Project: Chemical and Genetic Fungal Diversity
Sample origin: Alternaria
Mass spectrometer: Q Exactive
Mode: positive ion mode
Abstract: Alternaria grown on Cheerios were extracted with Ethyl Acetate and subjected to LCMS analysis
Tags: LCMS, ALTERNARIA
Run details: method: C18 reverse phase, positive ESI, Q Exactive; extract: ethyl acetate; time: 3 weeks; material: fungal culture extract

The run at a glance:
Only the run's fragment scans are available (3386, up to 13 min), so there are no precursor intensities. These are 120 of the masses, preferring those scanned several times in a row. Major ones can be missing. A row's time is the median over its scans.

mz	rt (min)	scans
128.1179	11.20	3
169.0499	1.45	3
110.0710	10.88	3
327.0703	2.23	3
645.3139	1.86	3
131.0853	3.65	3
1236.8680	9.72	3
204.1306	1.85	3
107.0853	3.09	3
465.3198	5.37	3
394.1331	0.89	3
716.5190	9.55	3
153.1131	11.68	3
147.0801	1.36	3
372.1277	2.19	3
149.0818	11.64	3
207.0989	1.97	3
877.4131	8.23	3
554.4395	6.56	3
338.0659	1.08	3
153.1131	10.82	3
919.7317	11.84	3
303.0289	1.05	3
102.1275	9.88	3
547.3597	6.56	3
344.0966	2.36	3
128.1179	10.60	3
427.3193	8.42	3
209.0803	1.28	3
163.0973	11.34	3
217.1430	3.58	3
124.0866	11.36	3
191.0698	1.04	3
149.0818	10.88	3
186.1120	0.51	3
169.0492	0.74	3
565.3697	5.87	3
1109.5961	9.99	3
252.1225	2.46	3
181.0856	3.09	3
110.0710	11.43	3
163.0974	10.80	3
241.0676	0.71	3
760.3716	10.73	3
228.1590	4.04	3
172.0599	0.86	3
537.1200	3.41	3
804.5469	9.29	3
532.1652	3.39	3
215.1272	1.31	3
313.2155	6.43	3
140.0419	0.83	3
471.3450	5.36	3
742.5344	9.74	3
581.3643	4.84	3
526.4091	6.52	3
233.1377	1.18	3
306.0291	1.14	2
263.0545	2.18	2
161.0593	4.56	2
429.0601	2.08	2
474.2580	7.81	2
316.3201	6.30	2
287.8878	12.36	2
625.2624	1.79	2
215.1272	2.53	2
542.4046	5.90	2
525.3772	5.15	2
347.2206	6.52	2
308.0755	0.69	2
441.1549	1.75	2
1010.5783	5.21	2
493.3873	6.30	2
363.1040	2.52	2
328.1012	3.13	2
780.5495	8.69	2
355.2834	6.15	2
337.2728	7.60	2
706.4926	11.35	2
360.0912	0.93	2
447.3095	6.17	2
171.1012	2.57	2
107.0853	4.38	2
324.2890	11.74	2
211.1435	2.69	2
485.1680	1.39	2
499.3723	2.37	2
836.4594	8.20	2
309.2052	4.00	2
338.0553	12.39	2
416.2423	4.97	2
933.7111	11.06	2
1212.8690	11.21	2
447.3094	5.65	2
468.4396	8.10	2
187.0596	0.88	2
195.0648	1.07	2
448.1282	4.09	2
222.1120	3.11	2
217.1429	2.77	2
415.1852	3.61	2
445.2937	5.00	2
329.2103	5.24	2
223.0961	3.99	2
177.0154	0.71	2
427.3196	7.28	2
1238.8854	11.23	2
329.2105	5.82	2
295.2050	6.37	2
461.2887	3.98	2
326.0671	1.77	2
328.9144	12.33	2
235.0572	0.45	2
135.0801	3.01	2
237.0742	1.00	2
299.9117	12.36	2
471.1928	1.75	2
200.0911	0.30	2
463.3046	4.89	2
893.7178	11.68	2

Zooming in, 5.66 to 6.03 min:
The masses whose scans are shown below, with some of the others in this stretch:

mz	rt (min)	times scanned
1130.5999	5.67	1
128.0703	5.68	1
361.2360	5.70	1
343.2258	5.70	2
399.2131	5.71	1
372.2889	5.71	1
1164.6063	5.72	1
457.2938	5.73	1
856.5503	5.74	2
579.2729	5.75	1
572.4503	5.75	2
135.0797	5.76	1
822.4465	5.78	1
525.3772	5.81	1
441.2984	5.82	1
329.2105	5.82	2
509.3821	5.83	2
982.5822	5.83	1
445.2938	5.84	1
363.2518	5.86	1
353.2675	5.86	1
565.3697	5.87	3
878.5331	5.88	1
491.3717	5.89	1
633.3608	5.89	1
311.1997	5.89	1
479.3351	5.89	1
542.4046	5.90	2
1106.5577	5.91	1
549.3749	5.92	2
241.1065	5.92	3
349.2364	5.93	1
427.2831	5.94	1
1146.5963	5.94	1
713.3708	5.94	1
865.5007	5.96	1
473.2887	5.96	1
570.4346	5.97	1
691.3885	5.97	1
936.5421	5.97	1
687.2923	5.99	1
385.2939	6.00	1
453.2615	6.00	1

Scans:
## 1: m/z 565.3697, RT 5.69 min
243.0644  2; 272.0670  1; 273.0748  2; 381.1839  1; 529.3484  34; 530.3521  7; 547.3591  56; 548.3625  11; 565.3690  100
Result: Likely formula C30H54O8 ([M+Na]+, ion C30H54NaO8+).
Peak formulas, by exact mass:
  547.3591 C30H52NaO7+ (H2O lost)
  565.3690 C30H54NaO8+ precursor

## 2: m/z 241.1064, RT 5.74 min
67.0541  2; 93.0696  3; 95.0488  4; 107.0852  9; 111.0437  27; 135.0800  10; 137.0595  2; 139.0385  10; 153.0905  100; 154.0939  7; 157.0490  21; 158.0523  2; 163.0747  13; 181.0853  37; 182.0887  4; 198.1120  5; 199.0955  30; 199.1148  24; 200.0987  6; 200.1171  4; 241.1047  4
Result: Likely formula C12H16O5 ([M+H]+, ion C12H17O5+).
Peak formulas, by exact mass:
  95.0488 C6H7O+
  107.0852 C8H11+
  111.0437 C6H7O2+
  135.0800 C9H11O+
  139.0385 C7H7O3+
  153.0905 C9H13O2+ (C3H4O3 lost)
  157.0490 C7H9O4+ (C5H8O lost)
  163.0747 C10H11O2+ (C2H6O3 lost)
  181.0853 C10H13O3+ (C2H4O2 lost)
  199.0955 C10H15O4+ (C2H2O lost)
  241.1047 C12H17O5+ precursor

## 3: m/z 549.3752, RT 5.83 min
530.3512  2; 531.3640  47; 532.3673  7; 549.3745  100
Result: Likely formula C30H54O7 ([M+Na]+, ion C30H54NaO7+).
Peak formulas, by exact mass:
  531.3640 C30H52NaO6+ (H2O lost)
  549.3745 C30H54NaO7+ precursor
Candidates for C30H54O7 [M+Na]+, with the chance of each:
  0.04 CC(=CCCC=C(C)CC(O)C(O)C1(C)CCC(C(C)(C)O)O1)CCC(O)C1(C)CCC(C(C)(C)O)O1 (in silico)
  0.04 CC(C)C(CCC(C)C1CC(O)C2C1(C)CCC1C2(O)CC(O)C2(O)CC(O)CCC12C)C(O)C(C)O
  0.03 CC(=CCCC(C)(O)C(O)CCC(C)=CCCC=C(C)CC(O)C(O)C(C)(O)CCC=C(C)CO)CO (in silico)
  0.89 something else

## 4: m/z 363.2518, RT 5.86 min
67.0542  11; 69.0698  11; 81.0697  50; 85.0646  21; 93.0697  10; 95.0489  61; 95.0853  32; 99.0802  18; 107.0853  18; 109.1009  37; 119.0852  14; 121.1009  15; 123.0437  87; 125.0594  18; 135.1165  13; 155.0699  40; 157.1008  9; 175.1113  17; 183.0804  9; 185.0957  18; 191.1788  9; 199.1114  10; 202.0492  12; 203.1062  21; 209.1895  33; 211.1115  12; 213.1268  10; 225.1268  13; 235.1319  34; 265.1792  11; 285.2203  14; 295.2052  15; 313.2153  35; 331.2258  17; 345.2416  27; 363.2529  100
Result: Ion formula C22H35O4+; adduct and structure open. Class: Prenol lipids.
Peak formulas, by exact mass:
  67.0542 C5H7+
  69.0698 C5H9+
  81.0697 C6H9+
  85.0646 C5H9O+
  93.0697 C7H9+
  95.0489 C6H7O+
  95.0853 C7H11+
  99.0802 C6H11O+
  107.0853 C8H11+
  109.1009 C8H13+
  119.0852 C9H11+
  123.0437 C7H7O2+
  125.0594 C7H9O2+
  135.1165 C10H15+
  155.0699 C8H11O3+
  157.1008 C12H13+
  175.1113 C12H15O+
  183.0804 C13H11O+
  185.0957 C13H13O+
  191.1788 C14H23+
  199.1114 C14H15O+
  203.1062 C13H15O2+
  209.1895 C14H25O+
  235.1319 C14H19O3+
  265.1792 C16H25O3+ (C6H10O lost)
  285.2203 C20H29O+ (C2H6O3 lost)
  295.2052 C21H27O+
  313.2153 C21H29O2+
  331.2258 C21H31O3+ (CH4O lost)
  345.2416 C22H33O3+ (H2O lost)
  363.2529 C22H35O4+ precursor

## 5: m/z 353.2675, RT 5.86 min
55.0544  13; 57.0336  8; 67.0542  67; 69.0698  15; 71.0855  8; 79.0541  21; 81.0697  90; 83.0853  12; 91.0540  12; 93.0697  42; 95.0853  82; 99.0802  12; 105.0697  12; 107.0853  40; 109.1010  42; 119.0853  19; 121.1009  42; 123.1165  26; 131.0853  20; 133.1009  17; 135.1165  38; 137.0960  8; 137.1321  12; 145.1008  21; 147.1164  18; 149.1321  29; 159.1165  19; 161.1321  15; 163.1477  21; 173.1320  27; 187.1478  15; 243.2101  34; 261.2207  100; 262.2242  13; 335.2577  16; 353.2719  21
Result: Lipid MG 18:3 (C21H36O4, [M+H]+); chains and positions are not fixed.
Peak formulas, by exact mass:
  55.0544 C4H7+
  57.0336 C3H5O+
  67.0542 C5H7+
  69.0698 C5H9+
  71.0855 C5H11+
  79.0541 C6H7+
  81.0697 C6H9+
  83.0853 C6H11+
  91.0540 C7H7+
  93.0697 C7H9+
  95.0853 C7H11+
  99.0802 C6H11O+
  105.0697 C8H9+
  107.0853 C8H11+
  109.1010 C8H13+
  119.0853 C9H11+
  123.1165 C9H15+
  131.0853 C10H11+
  133.1009 C10H13+
  135.1165 C10H15+
  137.0960 C9H13O+
  137.1321 C10H17+
  145.1008 C11H13+
  147.1164 C11H15+
  149.1321 C11H17+
  159.1165 C12H15+
  161.1321 C12H17+
  163.1477 C12H19+
  173.1320 C13H17+
  187.1478 C14H19+
  243.2101 C18H27+
  261.2207 C18H29O+ (C3H8O3 lost)
  335.2577 C21H35O3+ (H2O lost)
  353.2719 C21H37O4+ precursor

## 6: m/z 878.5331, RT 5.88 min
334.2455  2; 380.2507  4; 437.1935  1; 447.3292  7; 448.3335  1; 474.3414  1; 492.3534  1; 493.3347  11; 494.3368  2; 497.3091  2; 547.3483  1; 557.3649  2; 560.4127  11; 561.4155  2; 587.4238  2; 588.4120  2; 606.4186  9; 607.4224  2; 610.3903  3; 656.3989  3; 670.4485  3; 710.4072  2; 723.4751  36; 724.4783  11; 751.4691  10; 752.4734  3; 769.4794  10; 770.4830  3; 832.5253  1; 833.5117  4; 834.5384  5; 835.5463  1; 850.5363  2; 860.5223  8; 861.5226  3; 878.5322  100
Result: Mass differences fit H2O to 860.5223, CH3NO to 833.5117. Formula: undetermined. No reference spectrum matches.

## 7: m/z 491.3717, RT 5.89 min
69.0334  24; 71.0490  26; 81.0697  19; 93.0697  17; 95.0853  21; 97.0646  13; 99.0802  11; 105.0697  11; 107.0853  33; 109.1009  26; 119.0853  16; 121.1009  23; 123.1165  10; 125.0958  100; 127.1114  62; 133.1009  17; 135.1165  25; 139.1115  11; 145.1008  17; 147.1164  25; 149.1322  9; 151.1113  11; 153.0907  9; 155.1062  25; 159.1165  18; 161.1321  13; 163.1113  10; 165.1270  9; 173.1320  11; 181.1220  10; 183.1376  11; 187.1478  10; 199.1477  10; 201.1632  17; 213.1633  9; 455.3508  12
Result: Ion formula C30H51O5+; adduct and structure open. Class: Prenol lipids.
Peak formulas, by exact mass:
  69.0334 C4H5O+
  71.0490 C4H7O+
  81.0697 C6H9+
  93.0697 C7H9+
  95.0853 C7H11+
  97.0646 C6H9O+
  99.0802 C6H11O+
  105.0697 C8H9+
  107.0853 C8H11+
  109.1009 C8H13+
  119.0853 C9H11+
  123.1165 C9H15+
  125.0958 C8H13O+
  127.1114 C8H15O+
  133.1009 C10H13+
  135.1165 C10H15+
  139.1115 C9H15O+
  145.1008 C11H13+
  147.1164 C11H15+
  149.1322 C11H17+
  151.1113 C10H15O+
  153.0907 C9H13O2+
  155.1062 C9H15O2+
  159.1165 C12H15+
  161.1321 C12H17+
  163.1113 C11H15O+
  165.1270 C11H17O+
  173.1320 C13H17+
  181.1220 C11H17O2+
  183.1376 C11H19O2+
  187.1478 C14H19+
  199.1477 C15H19+
  201.1632 C15H21+
  213.1633 C16H21+
  455.3508 C30H47O3+ (2 H2O lost)

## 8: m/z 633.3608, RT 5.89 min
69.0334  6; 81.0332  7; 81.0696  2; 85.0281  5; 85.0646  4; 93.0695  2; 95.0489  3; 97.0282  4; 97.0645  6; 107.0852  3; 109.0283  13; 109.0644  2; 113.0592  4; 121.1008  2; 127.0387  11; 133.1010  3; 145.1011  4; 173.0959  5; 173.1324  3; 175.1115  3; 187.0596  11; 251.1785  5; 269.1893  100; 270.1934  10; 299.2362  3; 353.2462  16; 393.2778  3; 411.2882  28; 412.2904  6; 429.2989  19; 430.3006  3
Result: Likely formula C35H52O10 ([M+H]+, ion C35H53O10+).
Peak formulas, by exact mass:
  69.0334 C4H5O+
  81.0332 C5H5O+
  85.0281 C4H5O2+
  97.0645 C6H9O+
  109.0283 C6H5O2+
  127.0387 C6H7O3+
  145.1011 C11H13+
  173.0959 C12H13O+
  187.0596 C8H11O5+
  251.1785 C19H23+
  269.1893 C19H25O+
  353.2462 C24H33O2+
  411.2882 C27H39O3+
  429.2989 C27H41O4+

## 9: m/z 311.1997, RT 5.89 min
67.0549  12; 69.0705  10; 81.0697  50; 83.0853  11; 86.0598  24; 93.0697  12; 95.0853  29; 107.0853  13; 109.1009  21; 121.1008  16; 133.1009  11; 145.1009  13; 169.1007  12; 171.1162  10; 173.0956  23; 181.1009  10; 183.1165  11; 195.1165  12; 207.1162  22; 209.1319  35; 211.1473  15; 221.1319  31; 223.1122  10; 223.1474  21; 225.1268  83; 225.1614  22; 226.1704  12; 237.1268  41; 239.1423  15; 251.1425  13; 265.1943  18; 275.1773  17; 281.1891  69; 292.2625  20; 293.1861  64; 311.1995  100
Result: Ion formula C21H27O2+; adduct and structure open.
Peak formulas, by exact mass:
  67.0549 C5H7+
  69.0705 C5H9+
  81.0697 C6H9+
  83.0853 C6H11+
  93.0697 C7H9+
  95.0853 C7H11+
  107.0853 C8H11+
  109.1009 C8H13+
  133.1009 C10H13+
  145.1009 C11H13+
  169.1007 C13H13+
  171.1162 C13H15+
  173.0956 C12H13O+
  181.1009 C14H13+
  183.1165 C14H15+
  195.1165 C15H15+
  207.1162 C16H15+
  209.1319 C16H17+
  211.1473 C16H19+
  221.1319 C17H17+ (C4H10O2 lost)
  223.1474 C17H19+ (C4H8O2 lost)
  225.1268 C16H17O+ (C5H10O lost)
  226.1704 C17H22+•
  237.1268 C17H17O+ (C4H10O lost)
  239.1423 C17H19O+ (C4H8O lost)
  251.1425 C18H19O+ (C3H8O lost)
  265.1943 C20H25+ (CH2O2 lost)
  281.1891 C20H25O+ (CH2O lost)
  311.1995 C21H27O2+ precursor

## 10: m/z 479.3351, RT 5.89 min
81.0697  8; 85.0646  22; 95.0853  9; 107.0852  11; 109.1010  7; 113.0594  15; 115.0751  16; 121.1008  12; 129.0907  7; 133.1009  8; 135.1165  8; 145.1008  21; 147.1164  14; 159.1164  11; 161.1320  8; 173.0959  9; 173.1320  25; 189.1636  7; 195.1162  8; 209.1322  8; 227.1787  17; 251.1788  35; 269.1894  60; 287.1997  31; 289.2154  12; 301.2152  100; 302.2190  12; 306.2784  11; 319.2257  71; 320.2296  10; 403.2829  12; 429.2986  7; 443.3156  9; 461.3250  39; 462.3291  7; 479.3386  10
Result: Ion formula probably C28H47O6+. Another ion of the same compound would help confirm this.
Peak formulas, by exact mass:
  81.0697 C6H9+
  85.0646 C5H9O+
  95.0853 C7H11+
  107.0852 C8H11+
  109.1010 C8H13+
  113.0594 C6H9O2+
  115.0751 C6H11O2+
  129.0907 C7H13O2+
  133.1009 C10H13+
  135.1165 C10H15+
  145.1008 C11H13+
  147.1164 C11H15+
  159.1164 C12H15+
  161.1320 C12H17+
  173.0959 C12H13O+
  173.1320 C13H17+
  189.1636 C14H21+
  195.1162 C15H15+
  209.1322 C16H17+
  227.1787 C17H23+
  251.1788 C19H23+
  287.1997 C19H27O2+
  289.2154 C19H29O2+
  301.2152 C20H29O2+
  319.2257 C20H31O3+
  403.2829 C25H39O4+ (C3H8O2 lost)
  429.2986 C27H41O4+
  443.3156 C28H43O4+ (2 H2O lost)
  461.3250 C28H45O5+ (H2O lost)
  479.3386 C28H47O6+ precursor

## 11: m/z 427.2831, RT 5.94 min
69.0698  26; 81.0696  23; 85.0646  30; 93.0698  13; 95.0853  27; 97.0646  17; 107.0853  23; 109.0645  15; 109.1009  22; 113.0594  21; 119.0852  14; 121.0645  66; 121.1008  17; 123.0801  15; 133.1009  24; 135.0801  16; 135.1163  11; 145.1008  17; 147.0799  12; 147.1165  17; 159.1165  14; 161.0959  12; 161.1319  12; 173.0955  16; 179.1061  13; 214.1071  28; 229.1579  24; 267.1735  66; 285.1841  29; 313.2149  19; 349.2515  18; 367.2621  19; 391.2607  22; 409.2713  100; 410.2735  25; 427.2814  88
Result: Ion formula C27H39O4+; adduct and structure open. Class: Steroids and steroid derivatives.
Peak formulas, by exact mass:
  69.0698 C5H9+
  81.0696 C6H9+
  85.0646 C5H9O+
  93.0698 C7H9+
  95.0853 C7H11+
  97.0646 C6H9O+
  107.0853 C8H11+
  109.0645 C7H9O+
  109.1009 C8H13+
  113.0594 C6H9O2+
  119.0852 C9H11+
  121.0645 C8H9O+
  123.0801 C8H11O+
  133.1009 C10H13+
  135.0801 C9H11O+
  135.1163 C10H15+
  145.1008 C11H13+
  147.0799 C10H11O+
  147.1165 C11H15+
  159.1165 C12H15+
  161.0959 C11H13O+
  161.1319 C12H17+
  173.0955 C12H13O+
  179.1061 C11H15O2+
  229.1579 C16H21O+
  267.1735 C19H23O+
  285.1841 C19H25O2+
  313.2149 C21H29O2+
  349.2515 C25H33O+ (C2H6O3 lost)
  367.2621 C25H35O2+ (C2H4O2 lost)
  409.2713 C27H37O3+ (H2O lost)
  427.2814 C27H39O4+ precursor

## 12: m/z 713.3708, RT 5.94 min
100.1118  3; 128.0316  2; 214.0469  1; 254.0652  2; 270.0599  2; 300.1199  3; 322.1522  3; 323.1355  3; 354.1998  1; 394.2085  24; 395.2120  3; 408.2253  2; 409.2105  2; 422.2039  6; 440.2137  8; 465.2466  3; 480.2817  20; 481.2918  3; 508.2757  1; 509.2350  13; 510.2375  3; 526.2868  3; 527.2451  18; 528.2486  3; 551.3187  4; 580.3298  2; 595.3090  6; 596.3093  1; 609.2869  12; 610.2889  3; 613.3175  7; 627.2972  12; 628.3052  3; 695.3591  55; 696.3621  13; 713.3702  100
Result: Likely formula C35H54N4O10 ([M+Na]+, ion C35H54N4NaO10+). Class: Peptidomimetics. Another ion of the same compound would help confirm this.
Peak formulas, by exact mass:
  100.1118 C6H14N+
  300.1199 C15H19NNaO4+
  322.1522 C17H21N3NaO2+
  323.1355 C17H20N2NaO3+
  394.2085 C21H29N3NaO3+
  422.2039 C22H29N3NaO4+
  440.2137 C22H31N3NaO5+
  480.2817 C26H39N3NaO4+
  481.2918 C28H42NaO5+
  526.2868 C27H41N3NaO6+
  527.2451 C25H36N4NaO7+
  551.3187 C29H44N4NaO5+
  609.2869 C30H42N4NaO8+
  613.3175 C30H46N4NaO8+
  627.2972 C30H44N4NaO9+ (C5H10O lost)
  695.3591 C35H52N4NaO9+ (H2O lost)
  713.3702 C35H54N4NaO10+ precursor

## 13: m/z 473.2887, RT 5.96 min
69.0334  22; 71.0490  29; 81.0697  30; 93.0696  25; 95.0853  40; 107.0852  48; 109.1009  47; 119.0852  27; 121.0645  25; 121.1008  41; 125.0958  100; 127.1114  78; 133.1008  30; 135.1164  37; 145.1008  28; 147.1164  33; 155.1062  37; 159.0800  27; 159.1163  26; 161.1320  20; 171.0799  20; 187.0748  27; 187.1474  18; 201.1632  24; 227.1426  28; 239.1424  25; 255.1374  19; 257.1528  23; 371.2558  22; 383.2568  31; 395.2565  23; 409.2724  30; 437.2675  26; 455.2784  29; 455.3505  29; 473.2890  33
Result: Ion formula C28H41O6+; adduct and structure open.
Peak formulas, by exact mass:
  69.0334 C4H5O+
  71.0490 C4H7O+
  81.0697 C6H9+
  93.0696 C7H9+
  95.0853 C7H11+
  107.0852 C8H11+
  109.1009 C8H13+
  119.0852 C9H11+
  121.0645 C8H9O+
  125.0958 C8H13O+
  127.1114 C8H15O+
  133.1008 C10H13+
  135.1164 C10H15+
  145.1008 C11H13+
  147.1164 C11H15+
  155.1062 C9H15O2+
  159.0800 C11H11O+
  159.1163 C12H15+
  161.1320 C12H17+
  171.0799 C12H11O+
  187.0748 C12H11O2+
  187.1474 C14H19+
  201.1632 C15H21+
  227.1426 C16H19O+
  239.1424 C17H19O+
  255.1374 C17H19O2+
  257.1528 C17H21O2+
  383.2568 C25H35O3+ (C3H6O3 lost)
  395.2565 C26H35O3+ (C2H6O3 lost)
  409.2724 C27H37O3+ (CH2O2 + H2O lost)
  437.2675 C28H37O4+ (2 H2O lost)
  455.2784 C28H39O5+ (H2O lost)
  473.2890 C28H41O6+ precursor

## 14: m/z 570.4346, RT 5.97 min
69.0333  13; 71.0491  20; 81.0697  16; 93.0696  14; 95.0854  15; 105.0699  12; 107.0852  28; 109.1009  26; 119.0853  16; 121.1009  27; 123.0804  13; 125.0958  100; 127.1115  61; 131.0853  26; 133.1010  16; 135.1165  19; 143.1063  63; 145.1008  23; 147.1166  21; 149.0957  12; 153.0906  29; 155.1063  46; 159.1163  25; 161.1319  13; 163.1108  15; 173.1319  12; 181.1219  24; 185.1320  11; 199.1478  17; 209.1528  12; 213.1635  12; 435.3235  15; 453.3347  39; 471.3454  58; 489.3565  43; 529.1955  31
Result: Likely formula C32H56O7 ([M+NH4]+, ion C32H60NO7+). Class: Prenol lipids.
Peak formulas, by exact mass:
  69.0333 C4H5O+
  71.0491 C4H7O+
  81.0697 C6H9+
  93.0696 C7H9+
  95.0854 C7H11+
  105.0699 C8H9+
  107.0852 C8H11+
  109.1009 C8H13+
  119.0853 C9H11+
  123.0804 C8H11O+
  125.0958 C8H13O+
  127.1115 C8H15O+
  131.0853 C10H11+
  133.1010 C10H13+
  135.1165 C10H15+
  143.1063 C8H15O2+
  145.1008 C11H13+
  147.1166 C11H15+
  149.0957 C10H13O+
  153.0906 C9H13O2+
  155.1063 C9H15O2+
  159.1163 C12H15+
  161.1319 C12H17+
  163.1108 C11H15O+
  173.1319 C13H17+
  181.1219 C11H17O2+
  185.1320 C14H17+
  199.1478 C15H19+
  209.1528 C13H21O2+
  213.1635 C16H21+
  453.3347 C30H45O3+
  471.3454 C30H47O4+
  489.3565 C30H49O5+

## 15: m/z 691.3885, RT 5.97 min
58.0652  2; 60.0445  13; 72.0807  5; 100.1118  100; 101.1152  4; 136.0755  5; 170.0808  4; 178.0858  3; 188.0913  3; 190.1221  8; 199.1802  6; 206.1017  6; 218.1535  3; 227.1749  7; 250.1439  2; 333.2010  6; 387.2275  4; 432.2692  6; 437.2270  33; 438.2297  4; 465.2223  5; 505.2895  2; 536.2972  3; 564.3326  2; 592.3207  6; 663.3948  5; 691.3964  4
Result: Comes out with scan 12, and the two masses fit one molecule, C35H54N4O10, as [M+Na]+ there and [M+H]+ here. The ion is then C35H55N4O10+.
Peak formulas, by exact mass:
  60.0445 C2H6NO+
  72.0807 C4H10N+
  100.1118 C6H14N+
  136.0755 C8H10NO+
  190.1221 C12H16NO+
  199.1802 C11H23N2O+
  206.1017 C8H16NO5+
  227.1749 C12H23N2O2+
  333.2010 C15H29N2O6+
  387.2275 C22H31N2O4+
  432.2692 C20H38N3O7+
  437.2270 C22H33N2O7+
  465.2223 C23H33N2O8+
  592.3207 C30H46N3O9+ (C5H9NO lost)
  663.3948 C34H55N4O9+ (CO lost)
  691.3964 C35H55N4O10+ precursor

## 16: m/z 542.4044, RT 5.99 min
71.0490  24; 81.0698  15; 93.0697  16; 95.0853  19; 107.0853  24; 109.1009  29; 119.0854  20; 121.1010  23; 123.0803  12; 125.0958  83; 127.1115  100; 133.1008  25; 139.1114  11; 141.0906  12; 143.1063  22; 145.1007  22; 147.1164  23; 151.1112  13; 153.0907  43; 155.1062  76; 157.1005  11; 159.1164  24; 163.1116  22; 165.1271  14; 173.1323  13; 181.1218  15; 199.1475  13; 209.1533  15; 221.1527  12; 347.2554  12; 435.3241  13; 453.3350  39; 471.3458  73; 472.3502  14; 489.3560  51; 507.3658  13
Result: Likely formula C30H52O7 ([M+NH4]+, ion C30H56NO7+).
Peak formulas, by exact mass:
  71.0490 C4H7O+
  81.0698 C6H9+
  93.0697 C7H9+
  95.0853 C7H11+
  107.0853 C8H11+
  109.1009 C8H13+
  119.0854 C9H11+
  123.0803 C8H11O+
  125.0958 C8H13O+
  127.1115 C8H15O+
  133.1008 C10H13+
  139.1114 C9H15O+
  141.0906 C8H13O2+
  143.1063 C8H15O2+
  145.1007 C11H13+
  147.1164 C11H15+
  151.1112 C10H15O+
  153.0907 C9H13O2+
  155.1062 C9H15O2+
  157.1005 C12H13+
  159.1164 C12H15+
  163.1116 C11H15O+
  165.1271 C11H17O+
  173.1323 C13H17+
  181.1218 C11H17O2+
  199.1475 C15H19+
  209.1533 C13H21O2+
  221.1527 C14H21O2+
  453.3350 C30H45O3+
  471.3458 C30H47O4+
  489.3560 C30H49O5+ (2 H2O + NH3 lost)
  507.3658 C30H51O6+ (H2O + NH3 lost)
Candidates for C30H52O7 [M+NH4]+, with the chance of each:
  0.21 Pseudodehydrothyrsiferol, C=C(CCC(O)C1(C)CCC(C(C)(C)O)O1)C1CCC2OC(C3(C)CCC(C(C)(C)O)O3)CCC2(C)O1
  0.07 CC(CO)C1CCC(C)(C2CCC(C)(C3CCC(C4(C)CCC(C5(C)CCC(C(C)(C)O)O5)O4)O3)O2)O1
  0.72 something else

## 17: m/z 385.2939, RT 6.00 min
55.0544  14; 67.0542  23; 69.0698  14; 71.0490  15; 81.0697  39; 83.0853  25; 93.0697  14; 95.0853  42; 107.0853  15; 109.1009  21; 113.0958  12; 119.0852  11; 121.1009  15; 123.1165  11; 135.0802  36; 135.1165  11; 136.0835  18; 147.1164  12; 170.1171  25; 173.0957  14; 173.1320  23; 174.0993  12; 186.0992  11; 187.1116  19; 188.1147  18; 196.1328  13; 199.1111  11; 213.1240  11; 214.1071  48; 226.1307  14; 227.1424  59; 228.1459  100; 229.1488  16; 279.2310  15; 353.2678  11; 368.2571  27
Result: Ion formula probably C22H41O5+. Another ion of the same compound would help confirm this.
Peak formulas, by exact mass:
  55.0544 C4H7+
  67.0542 C5H7+
  69.0698 C5H9+
  71.0490 C4H7O+
  81.0697 C6H9+
  83.0853 C6H11+
  93.0697 C7H9+
  95.0853 C7H11+
  107.0853 C8H11+
  109.1009 C8H13+
  113.0958 C7H13O+
  119.0852 C9H11+
  123.1165 C9H15+
  135.0802 C9H11O+
  135.1165 C10H15+
  147.1164 C11H15+
  173.0957 C12H13O+
  173.1320 C13H17+
  187.1116 C13H15O+
  199.1111 C14H15O+
  279.2310 C18H31O2+
  353.2678 C21H37O4+ (CH4O lost)

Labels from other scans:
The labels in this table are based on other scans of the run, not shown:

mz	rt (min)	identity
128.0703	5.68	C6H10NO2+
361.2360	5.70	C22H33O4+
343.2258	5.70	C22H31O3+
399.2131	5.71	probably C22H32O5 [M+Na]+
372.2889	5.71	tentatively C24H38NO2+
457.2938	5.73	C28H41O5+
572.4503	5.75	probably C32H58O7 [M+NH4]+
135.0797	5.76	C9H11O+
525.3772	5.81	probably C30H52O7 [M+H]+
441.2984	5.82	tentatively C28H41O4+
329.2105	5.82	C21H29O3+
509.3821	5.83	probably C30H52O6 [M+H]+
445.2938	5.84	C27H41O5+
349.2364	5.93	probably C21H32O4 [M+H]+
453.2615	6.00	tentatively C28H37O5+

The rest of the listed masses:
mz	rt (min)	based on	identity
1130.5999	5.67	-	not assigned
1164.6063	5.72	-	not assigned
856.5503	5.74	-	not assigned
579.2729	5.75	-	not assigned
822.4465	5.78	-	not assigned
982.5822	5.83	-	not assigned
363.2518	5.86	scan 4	C22H35O4+
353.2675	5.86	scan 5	MG 18:3, C21H36O4 [M+H]+
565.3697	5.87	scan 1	probably C30H54O8 [M+Na]+
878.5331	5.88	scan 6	not assigned
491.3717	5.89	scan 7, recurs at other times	C30H51O5+ (perhaps background, or a peak's tail)
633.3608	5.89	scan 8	probably C35H52O10 [M+H]+
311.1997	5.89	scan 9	C21H27O2+
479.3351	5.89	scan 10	tentatively C28H47O6+
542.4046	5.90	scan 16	probably C30H52O7 [M+NH4]+
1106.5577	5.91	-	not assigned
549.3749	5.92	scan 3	probably C30H54O7 [M+Na]+
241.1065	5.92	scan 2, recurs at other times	probably C12H16O5 [M+H]+ (perhaps background, or a peak's tail)
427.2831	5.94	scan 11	C27H39O4+
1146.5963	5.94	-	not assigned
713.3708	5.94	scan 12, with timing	probably [M+Na]+ of the molecule that gives 691.3885 (C35H54N4O10)
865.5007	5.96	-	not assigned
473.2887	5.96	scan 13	C28H41O6+
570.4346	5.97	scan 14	probably C32H56O7 [M+NH4]+
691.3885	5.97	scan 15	probably C35H54N4O10 [M+H]+
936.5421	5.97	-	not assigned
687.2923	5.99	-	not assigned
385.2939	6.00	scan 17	tentatively C22H41O5+

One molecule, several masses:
- At 5.97 min, 2 masses probably come from one molecule, C35H54N4O10: 691.3885 [M+H]+ and 713.3708 [M+Na]+.